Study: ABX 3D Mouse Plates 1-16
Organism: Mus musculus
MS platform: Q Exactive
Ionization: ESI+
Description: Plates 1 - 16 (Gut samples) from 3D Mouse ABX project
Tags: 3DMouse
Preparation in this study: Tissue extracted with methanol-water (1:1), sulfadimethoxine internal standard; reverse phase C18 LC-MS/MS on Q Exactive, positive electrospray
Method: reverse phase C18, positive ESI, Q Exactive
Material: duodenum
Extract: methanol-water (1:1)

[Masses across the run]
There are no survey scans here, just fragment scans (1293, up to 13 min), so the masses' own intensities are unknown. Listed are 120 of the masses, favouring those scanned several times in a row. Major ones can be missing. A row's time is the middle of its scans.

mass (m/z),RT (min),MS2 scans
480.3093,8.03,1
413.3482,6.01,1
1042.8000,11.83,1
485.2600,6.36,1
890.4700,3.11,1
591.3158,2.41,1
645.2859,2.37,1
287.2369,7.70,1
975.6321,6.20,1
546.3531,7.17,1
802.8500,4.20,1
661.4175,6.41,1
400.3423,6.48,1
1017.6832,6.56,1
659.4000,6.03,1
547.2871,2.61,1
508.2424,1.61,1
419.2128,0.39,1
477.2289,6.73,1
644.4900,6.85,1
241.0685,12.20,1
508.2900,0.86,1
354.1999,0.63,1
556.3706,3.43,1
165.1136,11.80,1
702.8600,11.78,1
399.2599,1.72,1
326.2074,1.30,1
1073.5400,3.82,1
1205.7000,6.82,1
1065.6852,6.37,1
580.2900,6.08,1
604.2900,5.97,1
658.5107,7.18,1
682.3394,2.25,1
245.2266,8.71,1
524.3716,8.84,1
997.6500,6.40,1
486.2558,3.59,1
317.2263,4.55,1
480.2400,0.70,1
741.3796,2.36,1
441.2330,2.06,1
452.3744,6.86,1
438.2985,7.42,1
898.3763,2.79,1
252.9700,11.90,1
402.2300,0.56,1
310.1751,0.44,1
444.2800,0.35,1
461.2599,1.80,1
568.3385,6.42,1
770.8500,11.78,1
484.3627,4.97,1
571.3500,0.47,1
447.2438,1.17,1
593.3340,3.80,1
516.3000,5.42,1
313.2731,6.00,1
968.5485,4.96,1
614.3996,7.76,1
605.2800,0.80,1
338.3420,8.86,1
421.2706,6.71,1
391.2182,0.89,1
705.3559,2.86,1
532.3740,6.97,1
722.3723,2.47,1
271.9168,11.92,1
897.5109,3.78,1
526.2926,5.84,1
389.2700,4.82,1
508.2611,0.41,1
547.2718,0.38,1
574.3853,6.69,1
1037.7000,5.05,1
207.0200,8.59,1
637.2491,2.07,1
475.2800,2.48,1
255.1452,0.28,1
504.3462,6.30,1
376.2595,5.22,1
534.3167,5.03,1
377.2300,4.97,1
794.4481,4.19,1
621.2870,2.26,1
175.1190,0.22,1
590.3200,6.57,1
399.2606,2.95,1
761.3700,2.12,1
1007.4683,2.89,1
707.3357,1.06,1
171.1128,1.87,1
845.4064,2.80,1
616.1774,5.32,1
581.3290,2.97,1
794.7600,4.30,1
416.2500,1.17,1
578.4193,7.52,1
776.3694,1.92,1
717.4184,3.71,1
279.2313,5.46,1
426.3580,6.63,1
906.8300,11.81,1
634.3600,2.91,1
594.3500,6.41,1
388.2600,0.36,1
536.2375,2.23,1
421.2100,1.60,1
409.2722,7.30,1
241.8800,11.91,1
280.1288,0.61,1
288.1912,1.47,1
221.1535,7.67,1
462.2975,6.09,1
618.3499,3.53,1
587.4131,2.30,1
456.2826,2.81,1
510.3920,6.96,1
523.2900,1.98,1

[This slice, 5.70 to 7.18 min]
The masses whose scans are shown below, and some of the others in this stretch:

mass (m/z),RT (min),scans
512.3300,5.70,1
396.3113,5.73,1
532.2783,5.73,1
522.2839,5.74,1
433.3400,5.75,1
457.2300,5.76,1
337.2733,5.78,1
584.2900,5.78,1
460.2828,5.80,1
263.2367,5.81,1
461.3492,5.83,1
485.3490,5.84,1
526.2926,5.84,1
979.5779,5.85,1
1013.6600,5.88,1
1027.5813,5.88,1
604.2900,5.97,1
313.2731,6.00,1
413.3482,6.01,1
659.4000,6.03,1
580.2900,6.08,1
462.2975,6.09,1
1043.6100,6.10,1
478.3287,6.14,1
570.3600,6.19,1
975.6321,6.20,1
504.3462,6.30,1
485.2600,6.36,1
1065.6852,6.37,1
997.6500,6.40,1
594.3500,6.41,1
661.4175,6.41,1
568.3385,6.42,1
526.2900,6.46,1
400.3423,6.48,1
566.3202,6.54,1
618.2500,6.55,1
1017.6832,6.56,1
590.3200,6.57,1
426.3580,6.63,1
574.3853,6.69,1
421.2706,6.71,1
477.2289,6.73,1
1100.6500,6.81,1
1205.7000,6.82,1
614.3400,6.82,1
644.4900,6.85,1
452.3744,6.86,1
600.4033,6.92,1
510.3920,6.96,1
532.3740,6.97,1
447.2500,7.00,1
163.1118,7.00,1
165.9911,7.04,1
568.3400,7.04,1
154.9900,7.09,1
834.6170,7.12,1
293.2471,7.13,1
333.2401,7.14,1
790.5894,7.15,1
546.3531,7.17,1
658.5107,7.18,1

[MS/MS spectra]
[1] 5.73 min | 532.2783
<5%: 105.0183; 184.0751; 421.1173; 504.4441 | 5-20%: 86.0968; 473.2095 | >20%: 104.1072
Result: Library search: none. No formula scored well. Low-mass fragments fit 104.1072 C5H14NO+, 86.0968 C5H12N+. Often a marker: 104.1072 (choline); isomers are possible.

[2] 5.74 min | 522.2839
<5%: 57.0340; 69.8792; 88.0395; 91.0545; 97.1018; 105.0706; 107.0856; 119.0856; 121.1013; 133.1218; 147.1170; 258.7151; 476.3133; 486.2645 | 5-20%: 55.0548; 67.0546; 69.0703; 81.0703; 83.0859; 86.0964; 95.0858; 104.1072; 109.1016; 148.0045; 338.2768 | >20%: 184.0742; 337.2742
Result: A weak lead: LPS 18:2, C24H44NO9P, [M+H]+. (p = 0.51).
Peaks:
- 337.2742 = C21H37O3+ (loss of C3H8NO6P)
- 184.0742 = C5H15NO4P+
- 147.1170 = C11H15+
- 121.1013 = C9H13+
- 109.1016 = C8H13+
- 104.1072 = C5H14NO+
- 97.1018 = C7H13+
- 95.0858 = C7H11+
- 88.0395 = C3H6NO2+
- 86.0964 = C5H12N+
- 83.0859 = C6H11+
- 81.0703 = C6H9+
- 69.0703 = C5H9+
- 67.0546 = C5H7+
- 57.0340 = C3H5O+
- 55.0548 = C4H7+

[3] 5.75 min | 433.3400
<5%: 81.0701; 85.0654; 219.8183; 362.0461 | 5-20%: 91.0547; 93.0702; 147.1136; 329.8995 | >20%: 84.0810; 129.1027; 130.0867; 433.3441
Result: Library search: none. No formula scored well. Low-mass fragments fit 130.0867 C6H12NO2+, 93.0702 C7H9+, 91.0547 C7H7+, 84.0810 C5H10N+. Often a marker: 84.0810 (lysine or pipecolate immonium); isomers are possible.

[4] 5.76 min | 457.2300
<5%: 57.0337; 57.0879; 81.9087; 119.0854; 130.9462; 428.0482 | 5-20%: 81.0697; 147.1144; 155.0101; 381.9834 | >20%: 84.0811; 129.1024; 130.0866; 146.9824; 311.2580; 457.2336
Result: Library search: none. No formula scored well. Low-mass fragments fit 130.0866 C6H12NO2+, 119.0854 C9H11+, 84.0811 C5H10N+, 81.0697 C6H9+, 57.0337 C3H5O+. Often a marker: 84.0811 (lysine or pipecolate immonium); isomers are possible.

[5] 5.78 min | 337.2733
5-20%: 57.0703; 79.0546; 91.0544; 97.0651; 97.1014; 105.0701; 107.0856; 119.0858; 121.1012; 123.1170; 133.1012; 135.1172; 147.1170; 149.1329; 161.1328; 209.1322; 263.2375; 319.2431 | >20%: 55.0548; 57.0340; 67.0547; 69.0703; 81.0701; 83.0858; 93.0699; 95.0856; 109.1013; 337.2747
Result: Likely the lipid MG 18:2 (C21H38O4, [M+H-H2O]+). (p = 0.70).
Peaks:
- 337.2747 = precursor
- 263.2375 = C18H31O+ (loss of C3H6O2)
- 161.1328 = C12H17+ (loss of C9H20O3)
- 149.1329 = C11H17+ (loss of C10H20O3)
- 147.1170 = C11H15+ (loss of C10H22O3)
- 135.1172 = C10H15+
- 133.1012 = C10H13+
- 123.1170 = C9H15+
- 121.1012 = C9H13+
- 119.0858 = C9H11+
- 109.1013 = C8H13+
- 107.0856 = C8H11+
- 105.0701 = C8H9+
- 97.1014 = C7H13+
- 97.0651 = C6H9O+
- 95.0856 = C7H11+
- 93.0699 = C7H9+
- 91.0544 = C7H7+
- 83.0858 = C6H11+
- 81.0701 = C6H9+
- 79.0546 = C6H7+
- 69.0703 = C5H9+
- 67.0547 = C5H7+
- 57.0703 = C4H9+
- 57.0340 = C3H5O+
- 55.0548 = C4H7+

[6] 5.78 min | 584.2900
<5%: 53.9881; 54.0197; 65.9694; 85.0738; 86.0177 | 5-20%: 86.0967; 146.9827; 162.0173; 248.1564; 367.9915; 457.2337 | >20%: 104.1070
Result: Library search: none. No formula scored well. Low-mass fragments fit 104.1070 C5H14NO+, 86.0967 C5H12N+. Often a marker: 104.1070 (choline); isomers are possible.

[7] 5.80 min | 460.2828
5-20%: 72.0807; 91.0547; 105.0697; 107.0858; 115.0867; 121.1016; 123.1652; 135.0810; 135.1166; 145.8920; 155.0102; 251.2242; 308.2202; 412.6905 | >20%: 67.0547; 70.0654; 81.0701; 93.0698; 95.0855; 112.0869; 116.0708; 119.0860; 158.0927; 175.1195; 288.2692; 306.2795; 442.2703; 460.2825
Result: Likely the lipid LPE O-18:4 (C23H42NO6P, [M+H]+). This scan alone may not settle the call. (p = 0.75).
Peaks:
- 460.2825 = precursor
- 306.2795 = C20H36NO+ (loss of C3H7O5P)
- 288.2692 = C20H34N+ (loss of C3H9O6P)
- 155.0102 = C3H8O5P+
- 135.1166 = C10H15+
- 135.0810 = C9H11O+
- 121.1016 = C9H13+
- 119.0860 = C9H11+
- 116.0708 = C5H10NO2+
- 107.0858 = C8H11+
- 105.0697 = C8H9+
- 95.0855 = C7H11+
- 93.0698 = C7H9+
- 91.0547 = C7H7+
- 81.0701 = C6H9+
- 72.0807 = C4H10N+
- 70.0654 = C4H8N+
- 67.0547 = C5H7+

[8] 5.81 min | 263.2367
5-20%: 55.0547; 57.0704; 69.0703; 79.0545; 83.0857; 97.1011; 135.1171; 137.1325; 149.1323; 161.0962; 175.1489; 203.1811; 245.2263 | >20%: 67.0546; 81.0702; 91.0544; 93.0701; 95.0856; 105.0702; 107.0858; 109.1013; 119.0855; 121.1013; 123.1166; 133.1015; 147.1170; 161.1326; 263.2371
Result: The ion is C18H31O+. (p = 1.00). Class: Fatty Acyls.
Peaks:
- 263.2371 = precursor
- 245.2263 = C18H29+ (loss of H2O)
- 175.1489 = C13H19+ (loss of C5H12O)
- 161.1326 = C12H17+ (loss of C6H14O)
- 149.1323 = C11H17+ (loss of C7H14O)
- 147.1170 = C11H15+ (loss of C7H16O)
- 137.1325 = C10H17+ (loss of C8H14O)
- 135.1171 = C10H15+ (loss of C8H16O)
- 133.1015 = C10H13+ (loss of C8H18O)
- 123.1166 = C9H15+ (loss of C9H16O)
- 121.1013 = C9H13+ (loss of C9H18O)
- 119.0855 = C9H11+ (loss of C9H20O)
- 109.1013 = C8H13+ (loss of C10H18O)
- 107.0858 = C8H11+ (loss of C10H20O)
- 105.0702 = C8H9+ (loss of C10H22O)
- 97.1011 = C7H13+ (loss of C11H18O)
- 95.0856 = C7H11+ (loss of C11H20O)
- 93.0701 = C7H9+ (loss of C11H22O)
- 91.0544 = C7H7+ (loss of C11H24O)
- 83.0857 = C6H11+ (loss of C12H20O)
- 81.0702 = C6H9+ (loss of C12H22O)
- 79.0545 = C6H7+ (loss of C12H24O)
- 69.0703 = C5H9+ (loss of C13H22O)
- 67.0546 = C5H7+ (loss of C13H24O)
- 57.0704 = C4H9+
- 55.0547 = C4H7+

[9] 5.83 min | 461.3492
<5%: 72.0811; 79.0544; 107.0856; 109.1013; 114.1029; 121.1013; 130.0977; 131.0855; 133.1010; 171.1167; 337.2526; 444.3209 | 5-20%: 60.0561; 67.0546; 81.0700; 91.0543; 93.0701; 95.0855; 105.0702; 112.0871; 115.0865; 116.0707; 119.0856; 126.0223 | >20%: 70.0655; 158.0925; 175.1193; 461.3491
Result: Likely the lipid FA 20:4 amide of arginine (C26H44N4O3, [M+H]+). (p = 0.79).
Peaks:
- 461.3491 = precursor
- 337.2526 = C24H33O+
- 175.1193 = C6H15N4O2+
- 171.1167 = C13H15+
- 158.0925 = C6H12N3O2+
- 133.1010 = C10H13+
- 131.0855 = C10H11+
- 130.0977 = C5H12N3O+
- 121.1013 = C9H13+
- 119.0856 = C9H11+
- 116.0707 = C5H10NO2+
- 115.0865 = C5H11N2O+
- 114.1029 = C5H12N3+
- 112.0871 = C5H10N3+
- 109.1013 = C8H13+
- 107.0856 = C8H11+
- 105.0702 = C8H9+
- 95.0855 = C7H11+
- 93.0701 = C7H9+
- 91.0543 = C7H7+
- 81.0700 = C6H9+
- 79.0544 = C6H7+
- 72.0811 = C4H10N+
- 70.0655 = C4H8N+
- 67.0546 = C5H7+

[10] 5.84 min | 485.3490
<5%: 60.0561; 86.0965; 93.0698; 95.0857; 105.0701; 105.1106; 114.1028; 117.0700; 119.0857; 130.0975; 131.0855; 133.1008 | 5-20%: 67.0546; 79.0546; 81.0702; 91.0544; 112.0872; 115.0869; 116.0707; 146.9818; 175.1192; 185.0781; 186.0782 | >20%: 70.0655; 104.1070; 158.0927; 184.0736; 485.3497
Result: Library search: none. No formula scored well. Low-mass fragments fit 158.0927 C6H12N3O2+, 133.1008 C10H13+, 131.0855 C10H11+, 130.0975 C5H12N3O+, 119.0857 C9H11+, 117.0700 C9H9+, 116.0707 C5H10NO2+, 115.0869 C5H11N2O+, 114.1028 C5H12N3+, 112.0872 C5H10N3+, 105.0701 C8H9+, 104.1070 C5H14NO+, 95.0857 C7H11+, 93.0698 C7H9+, 91.0544 C7H7+, 86.0965 C5H12N+, 81.0702 C6H9+, 79.0546 C6H7+, 70.0655 C4H8N+, 67.0546 C5H7+. Often a marker: 104.1070 (choline), 91.0544 (benzyl or tropylium), 70.0655 (proline immonium); isomers are possible.

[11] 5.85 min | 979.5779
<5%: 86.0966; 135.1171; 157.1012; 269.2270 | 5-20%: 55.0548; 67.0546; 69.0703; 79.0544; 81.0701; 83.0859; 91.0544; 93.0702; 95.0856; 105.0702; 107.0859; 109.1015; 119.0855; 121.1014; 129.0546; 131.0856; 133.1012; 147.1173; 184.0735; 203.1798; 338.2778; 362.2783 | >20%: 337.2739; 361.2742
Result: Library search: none. No formula scored well. Low-mass fragments fit 147.1173 C11H15+, 133.1012 C10H13+, 131.0856 C10H11+, 129.0546 C6H9O3+, 121.1014 C9H13+, 119.0855 C9H11+, 109.1015 C8H13+, 107.0859 C8H11+, 105.0702 C8H9+, 95.0856 C7H11+, 93.0702 C7H9+, 91.0544 C7H7+, 83.0859 C6H11+, 81.0701 C6H9+, 79.0544 C6H7+, 69.0703 C5H9+, 67.0546 C5H7+, 55.0548 C4H7+.

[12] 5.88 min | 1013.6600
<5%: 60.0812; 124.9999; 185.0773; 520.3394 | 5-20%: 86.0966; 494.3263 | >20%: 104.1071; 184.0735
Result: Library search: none. No formula scored well. Low-mass fragments fit 104.1071 C5H14NO+, 86.0966 C5H12N+. Often a marker: 104.1071 (choline); isomers are possible.

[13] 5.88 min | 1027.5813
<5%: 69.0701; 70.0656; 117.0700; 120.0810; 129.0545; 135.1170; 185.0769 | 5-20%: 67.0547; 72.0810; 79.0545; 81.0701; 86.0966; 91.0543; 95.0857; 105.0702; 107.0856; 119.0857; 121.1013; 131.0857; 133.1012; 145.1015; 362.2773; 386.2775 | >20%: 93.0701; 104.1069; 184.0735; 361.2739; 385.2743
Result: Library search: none. No formula scored well. Low-mass fragments fit 145.1015 C11H13+, 133.1012 C10H13+, 131.0857 C10H11+, 121.1013 C9H13+, 119.0857 C9H11+, 107.0856 C8H11+, 105.0702 C8H9+, 104.1069 C5H14NO+, 95.0857 C7H11+, 93.0701 C7H9+, 91.0543 C7H7+, 86.0966 C5H12N+, 81.0701 C6H9+, 79.0545 C6H7+, 72.0810 C4H10N+, 67.0547 C5H7+. Often a marker: 104.1069 (choline), 91.0543 (benzyl or tropylium); isomers are possible.

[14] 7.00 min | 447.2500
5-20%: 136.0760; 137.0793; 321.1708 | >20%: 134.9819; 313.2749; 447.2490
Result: Best ion formula, uncertain: C20H41NaO7P+. This scan alone may not settle the call. (p = 0.73).
Structure candidates for C20H41O7P [M+Na]+, most likely first:
- CCCCCCCCCCCCCCCC(=O)OCC(O)COP(=O)(O)OC: 0.38
- none of these: 0.62
Peaks:
- 447.2490 = precursor
- 313.2749 = C19H37O3+ (loss of CH4NaO4P)
- 134.9819 = CH5NaO4P+

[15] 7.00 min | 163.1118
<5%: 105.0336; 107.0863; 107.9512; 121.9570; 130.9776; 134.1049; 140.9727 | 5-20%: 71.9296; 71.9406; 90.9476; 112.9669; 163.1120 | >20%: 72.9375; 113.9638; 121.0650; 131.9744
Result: Likely inorganic or metal-containing ion. (p = 0.80)

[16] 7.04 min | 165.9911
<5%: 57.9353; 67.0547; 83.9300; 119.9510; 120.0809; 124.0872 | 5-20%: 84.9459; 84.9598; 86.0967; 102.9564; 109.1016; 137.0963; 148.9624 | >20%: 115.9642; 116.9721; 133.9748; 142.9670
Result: Likely inorganic or metal-containing ion. (p = 0.80)

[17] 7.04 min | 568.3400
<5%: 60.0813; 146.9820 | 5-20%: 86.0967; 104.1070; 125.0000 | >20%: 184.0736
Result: Likely the lipid LPC 22:6 (C30H50NO7P, [M+H]+). (p = 0.84).
Peaks:
- 184.0736 = C5H15NO4P+
- 125.0000 = C2H6O4P+
- 104.1070 = C5H14NO+
- 86.0967 = C5H12N+

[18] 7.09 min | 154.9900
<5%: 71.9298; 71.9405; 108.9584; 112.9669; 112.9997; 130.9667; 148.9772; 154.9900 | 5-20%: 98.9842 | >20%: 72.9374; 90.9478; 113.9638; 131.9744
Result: Likely inorganic or metal-containing ion. (p = 0.80)

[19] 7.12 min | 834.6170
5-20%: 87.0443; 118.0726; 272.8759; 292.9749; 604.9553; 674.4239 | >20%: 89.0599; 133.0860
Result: [M+NH4]+ of C41H84O15; a weak lead is CCCCCCCCCCCCCOCCOCCOCCOCCOCCOCCOCCOCCOCCOCCOCCOCCOCCOCCO or something close to it. (p = 0.66).
Peaks:
- 133.0860 = C6H13O3+
- 89.0599 = C4H9O2+
- 87.0443 = C4H7O2+

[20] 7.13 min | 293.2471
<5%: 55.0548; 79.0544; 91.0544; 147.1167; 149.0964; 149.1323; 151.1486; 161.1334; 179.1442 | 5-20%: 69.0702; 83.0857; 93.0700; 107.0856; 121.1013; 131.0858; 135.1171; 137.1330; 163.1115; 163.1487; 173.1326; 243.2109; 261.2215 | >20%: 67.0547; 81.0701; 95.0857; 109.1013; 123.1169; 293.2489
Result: A weak lead: FA 18:3 methyl ester, C19H32O2, [M+H]+. (p = 0.59).
Peaks:
- 293.2489 = precursor
- 261.2215 = C18H29O+ (loss of CH4O)
- 243.2109 = C18H27+
- 163.1487 = C12H19+ (loss of C7H14O2)
- 163.1115 = C11H15O+ (loss of C8H18O)
- 151.1486 = C11H19+ (loss of C8H14O2)
- 149.1323 = C11H17+ (loss of C8H16O2)
- 149.0964 = C10H13O+ (loss of C9H20O)
- 137.1330 = C10H17+ (loss of C9H16O2)
- 135.1171 = C10H15+ (loss of C9H18O2)
- 131.0858 = C10H11+
- 123.1169 = C9H15+ (loss of C10H18O2)
- 121.1013 = C9H13+ (loss of C10H20O2)
- 109.1013 = C8H13+ (loss of C11H20O2)
- 107.0856 = C8H11+ (loss of C11H22O2)
- 95.0857 = C7H11+ (loss of C12H22O2)
- 93.0700 = C7H9+
- 91.0544 = C7H7+
- 83.0857 = C6H11+
- 81.0701 = C6H9+
- 79.0544 = C6H7+
- 69.0702 = C5H9+
- 67.0547 = C5H7+
- 55.0548 = C4H7+

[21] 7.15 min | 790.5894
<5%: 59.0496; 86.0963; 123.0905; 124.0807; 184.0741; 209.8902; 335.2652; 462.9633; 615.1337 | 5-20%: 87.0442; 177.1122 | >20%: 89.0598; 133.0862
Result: Best ion formula, uncertain: C39H84NO14+. (p = 0.58).
Structure candidates for C39H80O14 [M+NH4]+, most likely first:
- CCCCCCCCCCCCCOCCOCCOCCOCCOCCOCCOCCOCCOCCOCCOCCOCCOCCO: 0.47
- none of these: 0.53
Peaks:
- 177.1122 = C8H17O4+
- 133.0862 = C6H13O3+
- 89.0598 = C4H9O2+
- 87.0442 = C4H7O2+

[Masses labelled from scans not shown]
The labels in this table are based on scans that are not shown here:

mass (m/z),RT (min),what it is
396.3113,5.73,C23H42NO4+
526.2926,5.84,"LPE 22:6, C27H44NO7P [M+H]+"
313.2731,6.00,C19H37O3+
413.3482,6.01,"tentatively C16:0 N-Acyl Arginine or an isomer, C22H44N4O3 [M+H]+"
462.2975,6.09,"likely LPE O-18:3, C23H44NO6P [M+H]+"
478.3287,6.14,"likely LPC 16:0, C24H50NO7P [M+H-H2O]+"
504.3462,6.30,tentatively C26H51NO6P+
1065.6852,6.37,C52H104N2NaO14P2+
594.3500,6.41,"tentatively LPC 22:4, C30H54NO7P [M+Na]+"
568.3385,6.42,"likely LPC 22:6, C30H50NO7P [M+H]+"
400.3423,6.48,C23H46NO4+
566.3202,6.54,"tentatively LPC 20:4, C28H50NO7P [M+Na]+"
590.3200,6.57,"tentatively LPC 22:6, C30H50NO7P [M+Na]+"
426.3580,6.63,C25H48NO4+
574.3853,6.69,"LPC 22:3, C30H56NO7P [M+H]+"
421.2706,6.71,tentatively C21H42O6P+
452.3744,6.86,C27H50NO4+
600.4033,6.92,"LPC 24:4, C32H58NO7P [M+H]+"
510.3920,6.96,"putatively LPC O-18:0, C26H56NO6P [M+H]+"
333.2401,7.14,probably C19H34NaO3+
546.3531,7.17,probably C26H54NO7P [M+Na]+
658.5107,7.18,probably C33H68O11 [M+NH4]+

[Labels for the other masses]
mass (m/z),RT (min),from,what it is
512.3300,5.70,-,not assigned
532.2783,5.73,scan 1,not assigned
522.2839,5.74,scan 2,"tentatively LPS 18:2, C24H44NO9P [M+H]+"
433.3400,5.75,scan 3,not assigned
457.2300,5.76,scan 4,not assigned
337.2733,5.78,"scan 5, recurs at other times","likely MG 18:2, C21H38O4 [M+H-H2O]+ (perhaps background, or a peak's tail)"
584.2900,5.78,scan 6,not assigned
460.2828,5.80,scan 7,"likely LPE O-18:4, C23H42NO6P [M+H]+"
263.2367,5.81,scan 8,C18H31O+
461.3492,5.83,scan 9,"likely FA 20:4 amide of arginine, C26H44N4O3 [M+H]+"
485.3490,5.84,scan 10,not assigned
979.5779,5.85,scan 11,not assigned
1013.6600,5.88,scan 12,not assigned
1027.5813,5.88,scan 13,not assigned
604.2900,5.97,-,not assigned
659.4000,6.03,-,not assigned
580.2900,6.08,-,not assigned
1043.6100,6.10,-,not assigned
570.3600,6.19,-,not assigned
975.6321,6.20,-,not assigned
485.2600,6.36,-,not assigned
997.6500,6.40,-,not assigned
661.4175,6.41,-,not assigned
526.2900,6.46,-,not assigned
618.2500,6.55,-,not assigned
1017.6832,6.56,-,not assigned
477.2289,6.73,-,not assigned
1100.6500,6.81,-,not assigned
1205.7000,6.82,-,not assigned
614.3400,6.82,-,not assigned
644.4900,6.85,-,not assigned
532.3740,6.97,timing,probably [M+Na]+ of the molecule that gives 510.3920 (putatively LPC O-18:0)
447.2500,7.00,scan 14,tentatively C20H41NaO7P+
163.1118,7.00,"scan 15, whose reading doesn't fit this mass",not assigned
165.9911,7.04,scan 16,probably an inorganic or metal-containing ion
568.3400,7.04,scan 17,"likely LPC 22:6, C30H50NO7P [M+H]+"
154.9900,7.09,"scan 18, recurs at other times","probably an inorganic or metal-containing ion (perhaps background, or a peak's tail)"
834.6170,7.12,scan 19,"tentatively CCCCCCCCCCCCCOCCOCCOCCOCCOCCOCCOCCOCCOCCOCCOCCOCCOCCOCCO or an isomer, C41H84O15 [M+NH4]+, usually a lab contaminant"
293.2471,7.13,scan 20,"tentatively FA 18:3 methyl ester, C19H32O2 [M+H]+"
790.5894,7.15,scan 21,tentatively C39H84NO14+

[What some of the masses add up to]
- At 6.96 min, 2 masses probably come from one molecule, putatively LPC O-18:0 (C26H56NO6P): 510.3920 [M+H]+ and 532.3740 [M+Na]+.